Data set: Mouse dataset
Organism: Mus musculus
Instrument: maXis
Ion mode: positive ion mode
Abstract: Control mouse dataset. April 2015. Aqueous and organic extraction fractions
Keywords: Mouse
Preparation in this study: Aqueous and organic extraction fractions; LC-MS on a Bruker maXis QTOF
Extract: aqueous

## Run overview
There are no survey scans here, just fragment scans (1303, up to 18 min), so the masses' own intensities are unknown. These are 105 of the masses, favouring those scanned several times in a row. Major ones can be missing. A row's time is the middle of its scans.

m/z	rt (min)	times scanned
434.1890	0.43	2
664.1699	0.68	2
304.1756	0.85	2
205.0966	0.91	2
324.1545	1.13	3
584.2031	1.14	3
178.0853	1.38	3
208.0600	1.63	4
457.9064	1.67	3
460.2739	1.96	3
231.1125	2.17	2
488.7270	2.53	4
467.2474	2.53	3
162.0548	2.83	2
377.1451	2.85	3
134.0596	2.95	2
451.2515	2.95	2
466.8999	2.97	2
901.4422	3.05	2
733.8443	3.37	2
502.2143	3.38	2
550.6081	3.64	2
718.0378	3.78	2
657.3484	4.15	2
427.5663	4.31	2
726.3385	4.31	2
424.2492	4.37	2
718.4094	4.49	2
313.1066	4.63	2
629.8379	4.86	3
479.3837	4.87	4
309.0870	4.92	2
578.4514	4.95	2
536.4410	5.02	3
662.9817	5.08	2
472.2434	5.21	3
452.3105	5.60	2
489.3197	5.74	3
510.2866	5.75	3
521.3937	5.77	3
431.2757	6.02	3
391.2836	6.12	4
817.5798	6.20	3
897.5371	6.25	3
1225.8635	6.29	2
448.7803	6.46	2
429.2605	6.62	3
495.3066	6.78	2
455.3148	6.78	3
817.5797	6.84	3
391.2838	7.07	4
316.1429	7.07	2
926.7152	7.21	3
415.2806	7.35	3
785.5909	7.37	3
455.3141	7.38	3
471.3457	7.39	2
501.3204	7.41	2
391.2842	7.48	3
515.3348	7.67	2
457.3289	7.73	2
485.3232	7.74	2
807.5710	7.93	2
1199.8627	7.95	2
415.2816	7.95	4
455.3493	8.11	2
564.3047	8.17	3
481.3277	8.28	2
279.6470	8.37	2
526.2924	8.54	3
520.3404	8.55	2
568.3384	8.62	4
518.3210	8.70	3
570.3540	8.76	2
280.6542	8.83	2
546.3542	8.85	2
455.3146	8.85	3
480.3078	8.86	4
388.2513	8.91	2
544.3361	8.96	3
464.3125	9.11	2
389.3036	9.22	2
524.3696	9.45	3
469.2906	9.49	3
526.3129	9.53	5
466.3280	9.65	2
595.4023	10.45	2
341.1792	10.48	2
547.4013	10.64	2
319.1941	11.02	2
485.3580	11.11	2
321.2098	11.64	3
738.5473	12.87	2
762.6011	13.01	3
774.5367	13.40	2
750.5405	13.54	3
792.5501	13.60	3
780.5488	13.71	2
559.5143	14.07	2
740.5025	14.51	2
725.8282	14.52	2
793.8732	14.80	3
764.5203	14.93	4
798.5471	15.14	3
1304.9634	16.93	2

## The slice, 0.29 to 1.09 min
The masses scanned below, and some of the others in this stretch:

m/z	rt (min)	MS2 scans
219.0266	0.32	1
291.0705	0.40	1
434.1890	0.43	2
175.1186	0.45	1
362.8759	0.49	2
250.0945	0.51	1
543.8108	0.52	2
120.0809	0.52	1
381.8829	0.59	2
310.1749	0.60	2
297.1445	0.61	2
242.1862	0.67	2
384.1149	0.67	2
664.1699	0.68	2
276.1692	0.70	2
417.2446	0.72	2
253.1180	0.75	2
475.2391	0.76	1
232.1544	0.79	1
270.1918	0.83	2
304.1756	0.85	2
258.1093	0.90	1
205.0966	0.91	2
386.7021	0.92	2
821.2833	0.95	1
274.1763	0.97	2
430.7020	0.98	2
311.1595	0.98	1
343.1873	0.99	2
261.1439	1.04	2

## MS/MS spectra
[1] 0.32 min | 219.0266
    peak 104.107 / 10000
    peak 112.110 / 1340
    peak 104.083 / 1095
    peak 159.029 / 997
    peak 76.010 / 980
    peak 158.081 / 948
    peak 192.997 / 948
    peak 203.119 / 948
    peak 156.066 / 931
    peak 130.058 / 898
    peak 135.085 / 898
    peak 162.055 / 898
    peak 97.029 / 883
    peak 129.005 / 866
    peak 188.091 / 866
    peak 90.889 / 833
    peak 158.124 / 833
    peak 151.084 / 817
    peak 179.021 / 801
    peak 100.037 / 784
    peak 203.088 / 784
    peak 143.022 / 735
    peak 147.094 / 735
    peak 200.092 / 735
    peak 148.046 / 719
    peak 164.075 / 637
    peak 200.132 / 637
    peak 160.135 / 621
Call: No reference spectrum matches. No confident formula. Fragments with one fitting formula: 97.029 C5H5O2+.

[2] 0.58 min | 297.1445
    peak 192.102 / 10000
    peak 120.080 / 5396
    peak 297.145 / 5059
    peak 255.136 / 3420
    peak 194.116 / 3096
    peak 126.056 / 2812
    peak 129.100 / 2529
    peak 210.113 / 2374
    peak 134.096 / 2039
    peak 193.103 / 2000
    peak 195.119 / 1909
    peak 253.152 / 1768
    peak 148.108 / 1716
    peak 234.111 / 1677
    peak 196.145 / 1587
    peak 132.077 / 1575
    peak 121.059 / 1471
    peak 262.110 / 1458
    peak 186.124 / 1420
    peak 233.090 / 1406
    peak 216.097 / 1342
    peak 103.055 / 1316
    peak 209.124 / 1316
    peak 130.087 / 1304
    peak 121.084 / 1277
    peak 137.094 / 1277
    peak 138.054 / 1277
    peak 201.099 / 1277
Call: Likely formula C14H20N2O5 ([M+H]+, ion C14H21N2O5+). A better scan would help confirm this. Estimated probability 0.71.
Peak formulas, by exact mass: 297.145 precursor | 253.152 C13H21N2O3+ (loss of CO2) | 234.111 C13H16NO3+ (loss of CH5NO2) | 233.090 C12H13N2O3+ | 210.113 C11H16NO3+ (loss of C3H5NO2) | 194.116 C11H16NO2+ | 192.102 C11H14NO2+ | 138.054 C7H8NO2+ | 137.094 C9H13O+ | 134.096 C9H12N+ | 126.056 C6H8NO2+ | 121.059 C3H9N2O3+ | 120.080 C8H10N+

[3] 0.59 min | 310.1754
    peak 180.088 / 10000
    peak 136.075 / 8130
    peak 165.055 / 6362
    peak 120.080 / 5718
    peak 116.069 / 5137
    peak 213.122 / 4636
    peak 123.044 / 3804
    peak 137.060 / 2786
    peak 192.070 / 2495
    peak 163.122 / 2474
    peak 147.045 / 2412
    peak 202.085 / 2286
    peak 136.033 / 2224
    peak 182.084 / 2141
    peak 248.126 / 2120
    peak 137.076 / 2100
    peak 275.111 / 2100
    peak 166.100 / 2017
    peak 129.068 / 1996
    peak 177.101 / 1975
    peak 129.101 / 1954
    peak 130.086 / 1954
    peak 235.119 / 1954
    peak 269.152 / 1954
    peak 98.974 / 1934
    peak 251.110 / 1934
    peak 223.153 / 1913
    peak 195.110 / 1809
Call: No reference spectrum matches. Candidate ion formulas, none certain: C15H24N3O4+, score 0.33. Fragments with one fitting formula: 130.086 C6H12NO2+, 120.080 C8H10N+, 116.069 C5H10NO2+. Often a marker: 120.080 (phenylalanine immonium); isomers are possible.

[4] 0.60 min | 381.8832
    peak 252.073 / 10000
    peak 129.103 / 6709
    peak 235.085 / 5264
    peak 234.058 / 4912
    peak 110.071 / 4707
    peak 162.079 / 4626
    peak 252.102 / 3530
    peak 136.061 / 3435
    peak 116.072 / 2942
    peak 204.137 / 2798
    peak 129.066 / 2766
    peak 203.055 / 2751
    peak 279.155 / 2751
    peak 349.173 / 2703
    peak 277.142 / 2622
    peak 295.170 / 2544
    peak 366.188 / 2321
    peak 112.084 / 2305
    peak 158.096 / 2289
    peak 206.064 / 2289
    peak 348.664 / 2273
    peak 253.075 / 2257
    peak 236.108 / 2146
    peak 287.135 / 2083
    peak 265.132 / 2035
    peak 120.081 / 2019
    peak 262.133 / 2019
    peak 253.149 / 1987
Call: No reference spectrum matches. No confident formula. Fragments with one fitting formula: 158.096 C11H12N+, 120.081 C8H10N+. Often a marker: 120.081 (phenylalanine immonium); isomers are possible.

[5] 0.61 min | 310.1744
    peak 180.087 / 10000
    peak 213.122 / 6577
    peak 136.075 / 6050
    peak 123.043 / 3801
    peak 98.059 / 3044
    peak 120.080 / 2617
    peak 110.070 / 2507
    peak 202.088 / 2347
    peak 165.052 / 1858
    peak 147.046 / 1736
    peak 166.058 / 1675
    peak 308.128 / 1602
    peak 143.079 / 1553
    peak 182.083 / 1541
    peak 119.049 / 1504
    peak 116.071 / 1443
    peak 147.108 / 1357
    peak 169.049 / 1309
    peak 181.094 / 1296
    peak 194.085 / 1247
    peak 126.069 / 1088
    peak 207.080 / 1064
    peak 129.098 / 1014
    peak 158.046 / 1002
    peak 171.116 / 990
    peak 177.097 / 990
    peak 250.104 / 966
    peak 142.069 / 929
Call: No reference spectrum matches. No confident formula. Fragments with one fitting formula: 120.080 C8H10N+, 116.071 C5H10NO2+. Often a marker: 120.080 (phenylalanine immonium); isomers are possible.

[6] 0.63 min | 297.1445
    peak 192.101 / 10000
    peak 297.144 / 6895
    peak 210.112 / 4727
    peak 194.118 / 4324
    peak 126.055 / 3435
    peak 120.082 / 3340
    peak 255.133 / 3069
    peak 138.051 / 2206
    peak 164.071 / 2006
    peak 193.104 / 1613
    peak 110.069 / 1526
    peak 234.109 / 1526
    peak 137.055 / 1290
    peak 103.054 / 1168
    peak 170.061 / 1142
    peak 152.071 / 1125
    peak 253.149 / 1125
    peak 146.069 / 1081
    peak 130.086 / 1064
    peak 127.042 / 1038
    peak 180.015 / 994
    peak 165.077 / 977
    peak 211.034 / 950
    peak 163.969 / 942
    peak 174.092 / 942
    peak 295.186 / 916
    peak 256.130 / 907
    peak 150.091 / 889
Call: Likely formula C14H20N2O5 ([M+H]+, ion C14H21N2O5+). A better scan would help confirm this. Estimated probability 0.71.
Peak formulas, by exact mass: 297.144 precursor | 255.133 C12H19N2O4+ (loss of C2H2O) | 211.034 C8H7N2O5+ (loss of C6H14) | 210.112 C11H16NO3+ (loss of C3H5NO2) | 194.118 C11H16NO2+ | 192.101 C11H14NO2+ | 152.071 C8H10NO2+ | 150.091 C9H12NO+ | 137.055 C3H9N2O4+ | 130.086 C6H12NO2+ | 126.055 C6H8NO2+ | 103.054 C8H7+

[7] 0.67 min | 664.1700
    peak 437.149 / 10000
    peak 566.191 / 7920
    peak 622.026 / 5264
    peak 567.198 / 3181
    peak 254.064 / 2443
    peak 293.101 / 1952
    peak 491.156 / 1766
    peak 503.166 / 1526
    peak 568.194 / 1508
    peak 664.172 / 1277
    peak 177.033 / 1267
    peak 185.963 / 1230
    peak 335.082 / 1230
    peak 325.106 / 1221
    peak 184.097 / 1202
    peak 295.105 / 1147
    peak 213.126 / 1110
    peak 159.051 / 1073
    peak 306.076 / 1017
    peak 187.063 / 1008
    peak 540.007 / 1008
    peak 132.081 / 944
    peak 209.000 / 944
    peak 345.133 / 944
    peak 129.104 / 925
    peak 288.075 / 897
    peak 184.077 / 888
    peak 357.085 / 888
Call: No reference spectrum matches. No confident formula. Mass differences fit H3PO4 to 566.191. Fragments with one fitting formula: 132.081 C9H10N+.

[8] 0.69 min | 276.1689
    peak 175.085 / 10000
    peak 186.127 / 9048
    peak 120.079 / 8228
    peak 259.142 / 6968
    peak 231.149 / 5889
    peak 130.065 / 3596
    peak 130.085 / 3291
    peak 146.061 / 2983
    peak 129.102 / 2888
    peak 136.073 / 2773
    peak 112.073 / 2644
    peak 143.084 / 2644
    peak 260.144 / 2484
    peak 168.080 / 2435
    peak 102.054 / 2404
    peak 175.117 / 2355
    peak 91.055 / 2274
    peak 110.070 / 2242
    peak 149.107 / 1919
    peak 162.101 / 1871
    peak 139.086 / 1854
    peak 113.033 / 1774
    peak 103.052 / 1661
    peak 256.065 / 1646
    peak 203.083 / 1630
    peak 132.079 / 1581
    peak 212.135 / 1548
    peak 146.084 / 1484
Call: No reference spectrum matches. Candidate ion formulas, none certain: C15H22N3O2+, score 0.73. Top candidate: [M+H]+ of C15H21N3O2. Assuming C15H22N3O2+: assigned product ions: 259.142 C15H19N2O2+, 231.149 C14H19N2O+, 186.127 C13H16N+, 175.085 C10H11N2O+, 168.080 C12H10N+, 162.101 C9H12N3+, 149.107 C9H13N2+, 143.084 C11H11+, 139.086 C7H11N2O+, 132.079 C9H10N+, 130.085 C6H12NO2+, 130.065 C9H8N+, 120.079 C8H10N+, 113.033 C4H5N2O2+, 110.070 C5H8N3+, 102.054 C4H8NO2+, 91.055 C7H7+. Mass differences fit NH3 to 259.142.

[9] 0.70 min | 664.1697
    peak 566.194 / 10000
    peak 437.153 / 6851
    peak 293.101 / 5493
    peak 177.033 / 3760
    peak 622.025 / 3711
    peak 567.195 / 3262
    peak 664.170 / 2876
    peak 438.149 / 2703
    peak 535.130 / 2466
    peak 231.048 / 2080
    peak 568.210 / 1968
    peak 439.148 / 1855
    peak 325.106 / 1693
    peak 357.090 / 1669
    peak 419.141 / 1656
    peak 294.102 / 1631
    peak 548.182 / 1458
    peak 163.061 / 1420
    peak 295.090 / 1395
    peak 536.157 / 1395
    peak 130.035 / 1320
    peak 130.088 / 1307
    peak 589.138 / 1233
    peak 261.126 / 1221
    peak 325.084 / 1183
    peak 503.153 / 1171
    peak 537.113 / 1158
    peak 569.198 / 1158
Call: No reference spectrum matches. No confident formula. Mass differences fit C2H5NO2 to 589.138, H3PO4 to 566.194.

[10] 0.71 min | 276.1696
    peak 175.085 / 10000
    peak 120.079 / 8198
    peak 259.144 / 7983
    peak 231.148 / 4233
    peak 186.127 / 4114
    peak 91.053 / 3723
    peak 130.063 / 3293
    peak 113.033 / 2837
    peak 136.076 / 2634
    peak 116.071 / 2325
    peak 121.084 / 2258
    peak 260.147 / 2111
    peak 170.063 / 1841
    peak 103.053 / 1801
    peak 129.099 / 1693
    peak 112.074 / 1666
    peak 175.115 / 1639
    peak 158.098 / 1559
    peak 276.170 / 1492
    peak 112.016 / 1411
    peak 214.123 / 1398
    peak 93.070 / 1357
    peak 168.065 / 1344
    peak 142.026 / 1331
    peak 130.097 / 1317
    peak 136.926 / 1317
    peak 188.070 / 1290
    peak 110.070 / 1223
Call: Ion formula probably C15H22N3O2+. Estimated probability 0.56.
Peak formulas, by exact mass: 276.170 precursor | 259.144 C15H19N2O2+ (loss of NH3) | 231.148 C14H19N2O+ (loss of CH3NO) | 214.123 C14H16NO+ (loss of CH6N2O) | 188.070 C11H10NO2+ (loss of C4H12N2) | 186.127 C13H16N+ (loss of C2H6N2O2) | 175.085 C10H11N2O+ | 136.076 C8H10NO+ | 130.097 C5H12N3O+ | 120.079 C8H10N+ | 116.071 C5H10NO2+ | 113.033 C4H5N2O2+ | 110.070 C5H8N3+ | 103.053 C8H7+ | 93.070 C7H9+ | 91.053 C7H7+

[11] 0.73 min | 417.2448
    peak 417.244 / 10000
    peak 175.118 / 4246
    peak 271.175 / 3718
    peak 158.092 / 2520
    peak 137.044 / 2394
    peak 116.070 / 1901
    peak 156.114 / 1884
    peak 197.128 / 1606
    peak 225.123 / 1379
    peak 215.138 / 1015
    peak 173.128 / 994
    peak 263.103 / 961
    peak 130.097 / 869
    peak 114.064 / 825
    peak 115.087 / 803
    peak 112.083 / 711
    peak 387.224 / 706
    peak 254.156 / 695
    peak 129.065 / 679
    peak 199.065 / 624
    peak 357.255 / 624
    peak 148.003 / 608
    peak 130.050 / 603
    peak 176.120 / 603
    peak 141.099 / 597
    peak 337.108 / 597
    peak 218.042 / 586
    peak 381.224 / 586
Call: Ion formula probably C17H33N6O6+. Estimated probability 0.62.
Ranked candidates for C17H32N6O6 [M+H]+: glutamylisoleucylarginine, CCC(C)C(NC(=O)C(N)CCC(=O)O)C(=O)NC(CCCN=C(N)N)C(=O)O (34%) | CC(C)CC(NC(=O)CCC(N)C(=O)O)C(=O)NC(CCCN=C(N)N)C(=O)O (5%) | none of these (61%)
Peak formulas, by exact mass: 417.244 precursor | 381.224 C17H29N6O4+ (loss of 2 H2O) | 271.175 C12H23N4O3+ | 225.123 C11H17N2O3+ | 218.042 C9H6N4O3+• | 215.138 C10H19N2O3+ | 197.128 C10H17N2O2+ | 175.118 C6H15N4O2+ | 173.128 C8H17N2O2+ | 158.092 C6H12N3O2+ | 130.097 C5H12N3O+ | 130.050 C5H8NO3+ | 129.065 C5H9N2O2+ | 116.070 C5H10NO2+ | 115.087 C5H11N2O+

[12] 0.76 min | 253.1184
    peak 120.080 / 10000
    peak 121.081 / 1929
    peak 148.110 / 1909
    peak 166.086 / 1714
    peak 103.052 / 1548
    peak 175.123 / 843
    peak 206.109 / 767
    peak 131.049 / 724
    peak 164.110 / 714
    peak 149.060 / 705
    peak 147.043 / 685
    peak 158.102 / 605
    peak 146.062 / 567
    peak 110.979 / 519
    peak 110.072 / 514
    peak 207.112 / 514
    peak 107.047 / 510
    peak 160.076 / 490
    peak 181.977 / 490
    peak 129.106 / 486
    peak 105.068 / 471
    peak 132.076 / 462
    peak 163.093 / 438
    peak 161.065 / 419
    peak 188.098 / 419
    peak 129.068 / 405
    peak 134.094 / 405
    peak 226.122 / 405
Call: Likely formula C12H16N2O4 ([M+H]+, ion C12H17N2O4+). Estimated probability 0.77. Class: Carboxylic acids and derivatives.
Peak formulas, by exact mass: 207.112 C11H15N2O2+ (loss of CH2O2) | 175.123 C11H15N2+ (loss of CH2O4) | 166.086 C9H12NO2+ (loss of C3H5NO2) | 160.076 C10H10NO+ (loss of C2H7NO3) | 148.110 C10H14N+ | 147.043 C9H7O2+ | 131.049 C9H7O+ | 120.080 C8H10N+ | 107.047 C7H7O+ | 105.068 C8H9+

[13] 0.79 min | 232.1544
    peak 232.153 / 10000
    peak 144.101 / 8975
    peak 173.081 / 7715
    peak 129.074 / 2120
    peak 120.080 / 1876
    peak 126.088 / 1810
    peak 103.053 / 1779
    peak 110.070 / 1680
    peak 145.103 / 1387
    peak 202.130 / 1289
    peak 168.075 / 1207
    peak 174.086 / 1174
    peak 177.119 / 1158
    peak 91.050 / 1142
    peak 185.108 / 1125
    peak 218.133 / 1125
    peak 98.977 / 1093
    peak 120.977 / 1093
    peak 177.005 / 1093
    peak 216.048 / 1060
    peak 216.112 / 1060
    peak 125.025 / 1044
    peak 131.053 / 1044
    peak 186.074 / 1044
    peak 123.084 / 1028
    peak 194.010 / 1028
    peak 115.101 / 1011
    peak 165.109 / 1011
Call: Ion formula probably C11H22NO4+.

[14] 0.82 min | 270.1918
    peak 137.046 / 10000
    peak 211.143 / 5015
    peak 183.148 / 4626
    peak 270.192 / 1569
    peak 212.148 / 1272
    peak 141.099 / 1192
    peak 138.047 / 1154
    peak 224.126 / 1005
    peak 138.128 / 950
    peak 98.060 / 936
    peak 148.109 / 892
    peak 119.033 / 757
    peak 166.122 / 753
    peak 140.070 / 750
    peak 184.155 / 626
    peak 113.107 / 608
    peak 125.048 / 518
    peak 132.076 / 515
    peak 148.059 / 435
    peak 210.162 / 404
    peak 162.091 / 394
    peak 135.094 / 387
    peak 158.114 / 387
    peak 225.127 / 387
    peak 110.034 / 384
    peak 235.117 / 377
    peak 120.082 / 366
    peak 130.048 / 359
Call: [M+H]+ of C12H23N5O2; a weak lead is cyclo(L-Leu-Arg), CC(C)CC1NC(=O)C(CCCNC(=N)N)NC1=O or something close to it. A better scan would help confirm this. Estimated probability 0.56.
Peak formulas, by exact mass: 270.192 precursor | 224.126 C10H16N4O2+• | 211.143 C11H19N2O2+ (loss of CH5N3) | 184.155 C8H18N5+ (loss of C4H6O2) | 183.148 C10H19N2O+ (loss of C2H5N3O) | 166.122 C10H16NO+ | 140.070 C7H10NO2+ | 138.128 C9H16N+ | 137.046 C5H5N4O+ | 132.076 C4H10N3O2+ | 113.107 C6H13N2+ | 98.060 C5H8NO+

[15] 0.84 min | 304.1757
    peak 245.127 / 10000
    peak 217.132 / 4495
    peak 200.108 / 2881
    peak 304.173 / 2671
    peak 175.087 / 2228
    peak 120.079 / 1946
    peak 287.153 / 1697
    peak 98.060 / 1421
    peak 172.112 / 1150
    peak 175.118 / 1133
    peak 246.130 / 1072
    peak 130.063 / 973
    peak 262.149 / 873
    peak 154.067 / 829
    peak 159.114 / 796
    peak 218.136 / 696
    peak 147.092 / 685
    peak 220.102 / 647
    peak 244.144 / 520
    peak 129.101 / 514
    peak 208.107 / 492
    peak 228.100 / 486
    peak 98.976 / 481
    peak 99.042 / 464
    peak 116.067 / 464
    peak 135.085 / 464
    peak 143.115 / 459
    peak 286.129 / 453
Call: [M+H]+ of C15H21N5O2; probably N=C(N)NCCCC1NC(=O)C(Cc2ccccc2)NC1=O or a near isomer. Estimated probability 0.76.
Peak formulas, by exact mass: 304.173 precursor | 245.127 C14H17N2O2+ (loss of CH5N3) | 244.144 C14H18N3O+ (loss of CH4N2O) | 217.132 C13H17N2O+ (loss of C2H5N3O) | 208.107 C10H14N3O2+ (loss of C5H8N2) | 175.118 C6H15N4O2+ | 172.112 C12H14N+ | 120.079 C8H10N+ | 98.060 C5H8NO+

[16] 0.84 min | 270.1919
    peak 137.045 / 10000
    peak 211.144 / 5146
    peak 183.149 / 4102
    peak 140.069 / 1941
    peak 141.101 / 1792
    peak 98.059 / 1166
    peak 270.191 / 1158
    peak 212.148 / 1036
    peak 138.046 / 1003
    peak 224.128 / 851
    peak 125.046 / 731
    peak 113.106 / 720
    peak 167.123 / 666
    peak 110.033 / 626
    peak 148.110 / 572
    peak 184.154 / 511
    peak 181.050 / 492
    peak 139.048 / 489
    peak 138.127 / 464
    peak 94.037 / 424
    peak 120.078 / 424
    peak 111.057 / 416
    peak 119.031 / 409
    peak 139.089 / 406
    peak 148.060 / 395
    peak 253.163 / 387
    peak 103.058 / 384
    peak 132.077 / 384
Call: [M+H]+ of C12H23N5O2; a weak lead is cyclo(L-Leu-Arg), CC(C)CC1NC(=O)C(CCCNC(=N)N)NC1=O or something close to it. A better scan would help confirm this. Estimated probability 0.56.
Peak formulas, by exact mass: 270.191 precursor | 211.144 C11H19N2O2+ (loss of CH5N3) | 183.149 C10H19N2O+ (loss of C2H5N3O) | 141.101 C7H13N2O+ | 140.069 C7H10NO2+ | 138.127 C9H16N+ | 137.045 C5H5N4O+ | 113.106 C6H13N2+ | 98.059 C5H8NO+

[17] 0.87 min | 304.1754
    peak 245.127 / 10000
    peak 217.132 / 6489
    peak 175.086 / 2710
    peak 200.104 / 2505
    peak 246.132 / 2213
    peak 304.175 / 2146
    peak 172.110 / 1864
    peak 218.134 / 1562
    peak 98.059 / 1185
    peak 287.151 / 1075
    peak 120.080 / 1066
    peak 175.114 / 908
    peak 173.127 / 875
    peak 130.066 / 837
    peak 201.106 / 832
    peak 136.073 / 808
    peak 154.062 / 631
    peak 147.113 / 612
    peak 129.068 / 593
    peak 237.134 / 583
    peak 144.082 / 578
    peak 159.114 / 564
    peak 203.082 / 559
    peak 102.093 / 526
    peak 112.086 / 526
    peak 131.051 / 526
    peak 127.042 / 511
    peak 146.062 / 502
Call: [M+H]+ of C15H21N5O2; probably N=C(N)NCCCC1NC(=O)C(Cc2ccccc2)NC1=O or a near isomer. Estimated probability 0.76.
Peak formulas, by exact mass: 304.175 precursor | 245.127 C14H17N2O2+ (loss of CH5N3) | 237.134 C11H17N4O2+ (loss of C4H5N) | 217.132 C13H17N2O+ (loss of C2H5N3O) | 203.082 C11H11N2O2+ | 200.104 C11H12N4+• | 175.086 C10H11N2O+ | 173.127 C8H17N2O2+ | 147.113 C6H15N2O2+ | 130.066 C9H8N+ | 120.080 C8H10N+ | 112.086 C5H10N3+ | 98.059 C5H8NO+

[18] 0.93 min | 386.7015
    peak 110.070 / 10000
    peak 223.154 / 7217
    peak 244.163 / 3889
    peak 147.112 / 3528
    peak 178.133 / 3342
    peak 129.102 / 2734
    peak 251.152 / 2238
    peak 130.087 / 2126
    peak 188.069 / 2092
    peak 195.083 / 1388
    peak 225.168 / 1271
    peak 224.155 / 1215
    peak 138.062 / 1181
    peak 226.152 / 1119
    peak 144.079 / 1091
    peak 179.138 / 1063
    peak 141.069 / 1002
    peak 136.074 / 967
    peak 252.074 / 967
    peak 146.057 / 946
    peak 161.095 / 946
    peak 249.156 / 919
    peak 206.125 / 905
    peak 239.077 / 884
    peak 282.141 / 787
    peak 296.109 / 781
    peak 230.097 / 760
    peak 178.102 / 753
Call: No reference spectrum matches. No confident formula. Fragments with one fitting formula: 141.069 C11H9+, 130.087 C6H12NO2+.

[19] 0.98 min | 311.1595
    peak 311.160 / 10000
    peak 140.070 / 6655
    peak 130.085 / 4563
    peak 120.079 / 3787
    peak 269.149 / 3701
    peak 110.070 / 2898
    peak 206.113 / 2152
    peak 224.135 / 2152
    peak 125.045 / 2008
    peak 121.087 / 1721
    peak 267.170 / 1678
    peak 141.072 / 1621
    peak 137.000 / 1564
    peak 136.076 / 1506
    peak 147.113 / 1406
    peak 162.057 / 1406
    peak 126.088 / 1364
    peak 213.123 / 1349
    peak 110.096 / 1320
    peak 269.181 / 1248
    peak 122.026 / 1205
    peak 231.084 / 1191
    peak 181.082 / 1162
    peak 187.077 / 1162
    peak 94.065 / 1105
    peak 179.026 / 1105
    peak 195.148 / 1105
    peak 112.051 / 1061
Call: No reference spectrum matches. Candidate ion formulas, none certain: C15H23N2O5+, score 0.32. Mass differences fit C2H2O to 269.149, CO2 to 267.170. Fragments with one fitting formula: 136.076 C8H10NO+, 110.096 C7H12N+, 94.065 C6H8N+. Often a marker: 136.076 (tyrosine immonium); isomers are possible.

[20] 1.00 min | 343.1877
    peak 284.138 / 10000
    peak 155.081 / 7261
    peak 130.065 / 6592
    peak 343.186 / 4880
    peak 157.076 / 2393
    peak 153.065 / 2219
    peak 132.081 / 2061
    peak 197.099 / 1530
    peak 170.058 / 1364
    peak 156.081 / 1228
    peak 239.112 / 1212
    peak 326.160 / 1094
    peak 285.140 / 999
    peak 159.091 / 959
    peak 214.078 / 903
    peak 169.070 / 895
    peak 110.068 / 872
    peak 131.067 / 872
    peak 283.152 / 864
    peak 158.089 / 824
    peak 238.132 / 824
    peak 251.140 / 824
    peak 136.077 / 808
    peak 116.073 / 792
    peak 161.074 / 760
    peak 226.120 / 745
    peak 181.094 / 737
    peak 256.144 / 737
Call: Likely formula C17H22N6O2 ([M+H]+, ion C17H23N6O2+). A better scan would help confirm this. Estimated probability 0.85.
Ranked candidates for C17H22N6O2 [M+H]+: NC(N)=NCCCC1NC(=O)C(Cc2c[nH]c3ccccc23)NC1=O (45%) | none of these (55%)
Peak formulas, by exact mass: 343.186 precursor | 326.160 C17H20N5O2+ (loss of NH3) | 284.138 C16H18N3O2+ (loss of CH5N3) | 283.152 C16H19N4O+ (loss of CH4N2O) | 256.144 C15H18N3O+ (loss of C2H5N3O) | 238.132 C15H16N3+ | 170.058 C11H8NO+ | 169.070 C6H9N4O2+ | 159.091 C10H11N2+ | 157.076 C10H9N2+ | 155.081 C7H11N2O2+ | 153.065 C7H9N2O2+ | 132.081 C9H10N+ | 130.065 C9H8N+

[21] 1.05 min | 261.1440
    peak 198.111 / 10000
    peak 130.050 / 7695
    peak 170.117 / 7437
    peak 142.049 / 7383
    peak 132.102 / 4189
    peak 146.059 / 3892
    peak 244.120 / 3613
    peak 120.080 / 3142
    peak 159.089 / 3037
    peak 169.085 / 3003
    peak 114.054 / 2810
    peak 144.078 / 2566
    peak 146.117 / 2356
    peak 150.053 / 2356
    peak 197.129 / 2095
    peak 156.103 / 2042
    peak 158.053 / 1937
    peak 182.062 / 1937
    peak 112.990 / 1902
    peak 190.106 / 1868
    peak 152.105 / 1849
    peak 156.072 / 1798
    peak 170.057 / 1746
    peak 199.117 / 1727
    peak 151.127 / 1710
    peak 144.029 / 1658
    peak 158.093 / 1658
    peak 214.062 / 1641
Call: Likely formula C11H20N2O5 ([M+H]+, ion C11H21N2O5+). Estimated probability 0.77.
Ranked candidates for C11H20N2O5 [M+H]+: gamma-Glu-Ile, CCC(C)C(NC(=O)CCC(N)C(=O)O)C(=O)O (15%) | 2-[[(4S)-4-amino-4-carboxybutanoyl]amino]hexanoic acid, CCCCC(NC(=O)CCC(N)C(=O)O)C(=O)O (10%) | gamma-Glutamylleucine, CC(C)CC(NC(=O)CCC(N)C(=O)O)C(=O)O (9%) | none of these (66%)
Peak formulas, by exact mass: 198.111 C10H16NO3+ (loss of CH5NO2) | 190.106 C8H16NO4+ (loss of C3H5NO) | 170.117 C9H16NO2+ (loss of C2H5NO3) | 170.057 C8H10O4+• | 169.085 C9H13O3+ (loss of C2H8N2O2) | 150.053 C8H8NO2+ | 146.117 C7H16NO2+ | 146.059 C9H8NO+ | 144.029 C5H6NO4+ | 142.049 C6H8NO3+ | 132.102 C6H14NO2+ | 130.050 C5H8NO3+ | 120.080 C8H10N+ | 114.054 C5H8NO2+

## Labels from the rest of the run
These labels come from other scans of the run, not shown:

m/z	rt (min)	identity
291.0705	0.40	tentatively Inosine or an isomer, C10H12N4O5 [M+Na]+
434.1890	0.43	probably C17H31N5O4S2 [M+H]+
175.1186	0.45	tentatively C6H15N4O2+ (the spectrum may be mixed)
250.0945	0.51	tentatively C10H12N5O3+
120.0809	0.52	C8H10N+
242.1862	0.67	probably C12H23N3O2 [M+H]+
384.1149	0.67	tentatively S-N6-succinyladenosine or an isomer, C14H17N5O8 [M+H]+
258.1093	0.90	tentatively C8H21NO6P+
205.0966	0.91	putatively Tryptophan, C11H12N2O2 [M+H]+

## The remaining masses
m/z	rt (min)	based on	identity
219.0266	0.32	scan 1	unassigned
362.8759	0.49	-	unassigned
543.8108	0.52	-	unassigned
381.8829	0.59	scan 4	unassigned
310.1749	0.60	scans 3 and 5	unassigned
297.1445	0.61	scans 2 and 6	probably C14H20N2O5 [M+H]+
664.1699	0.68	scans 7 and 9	unassigned
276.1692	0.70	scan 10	tentatively C15H22N3O2+
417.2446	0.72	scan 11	tentatively C17H33N6O6+
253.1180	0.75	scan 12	probably C12H16N2O4 [M+H]+
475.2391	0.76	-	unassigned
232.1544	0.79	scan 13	tentatively C11H22NO4+
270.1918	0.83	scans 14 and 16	tentatively cyclo(L-Leu-Arg) or an isomer, C12H23N5O2 [M+H]+
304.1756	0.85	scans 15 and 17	likely N=C(N)NCCCC1NC(=O)C(Cc2ccccc2)NC1=O or an isomer, C15H21N5O2 [M+H]+
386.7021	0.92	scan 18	unassigned
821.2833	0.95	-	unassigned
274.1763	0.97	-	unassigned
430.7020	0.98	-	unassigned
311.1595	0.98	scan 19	unassigned
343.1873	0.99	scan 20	probably C17H22N6O2 [M+H]+
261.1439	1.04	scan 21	probably C11H20N2O5 [M+H]+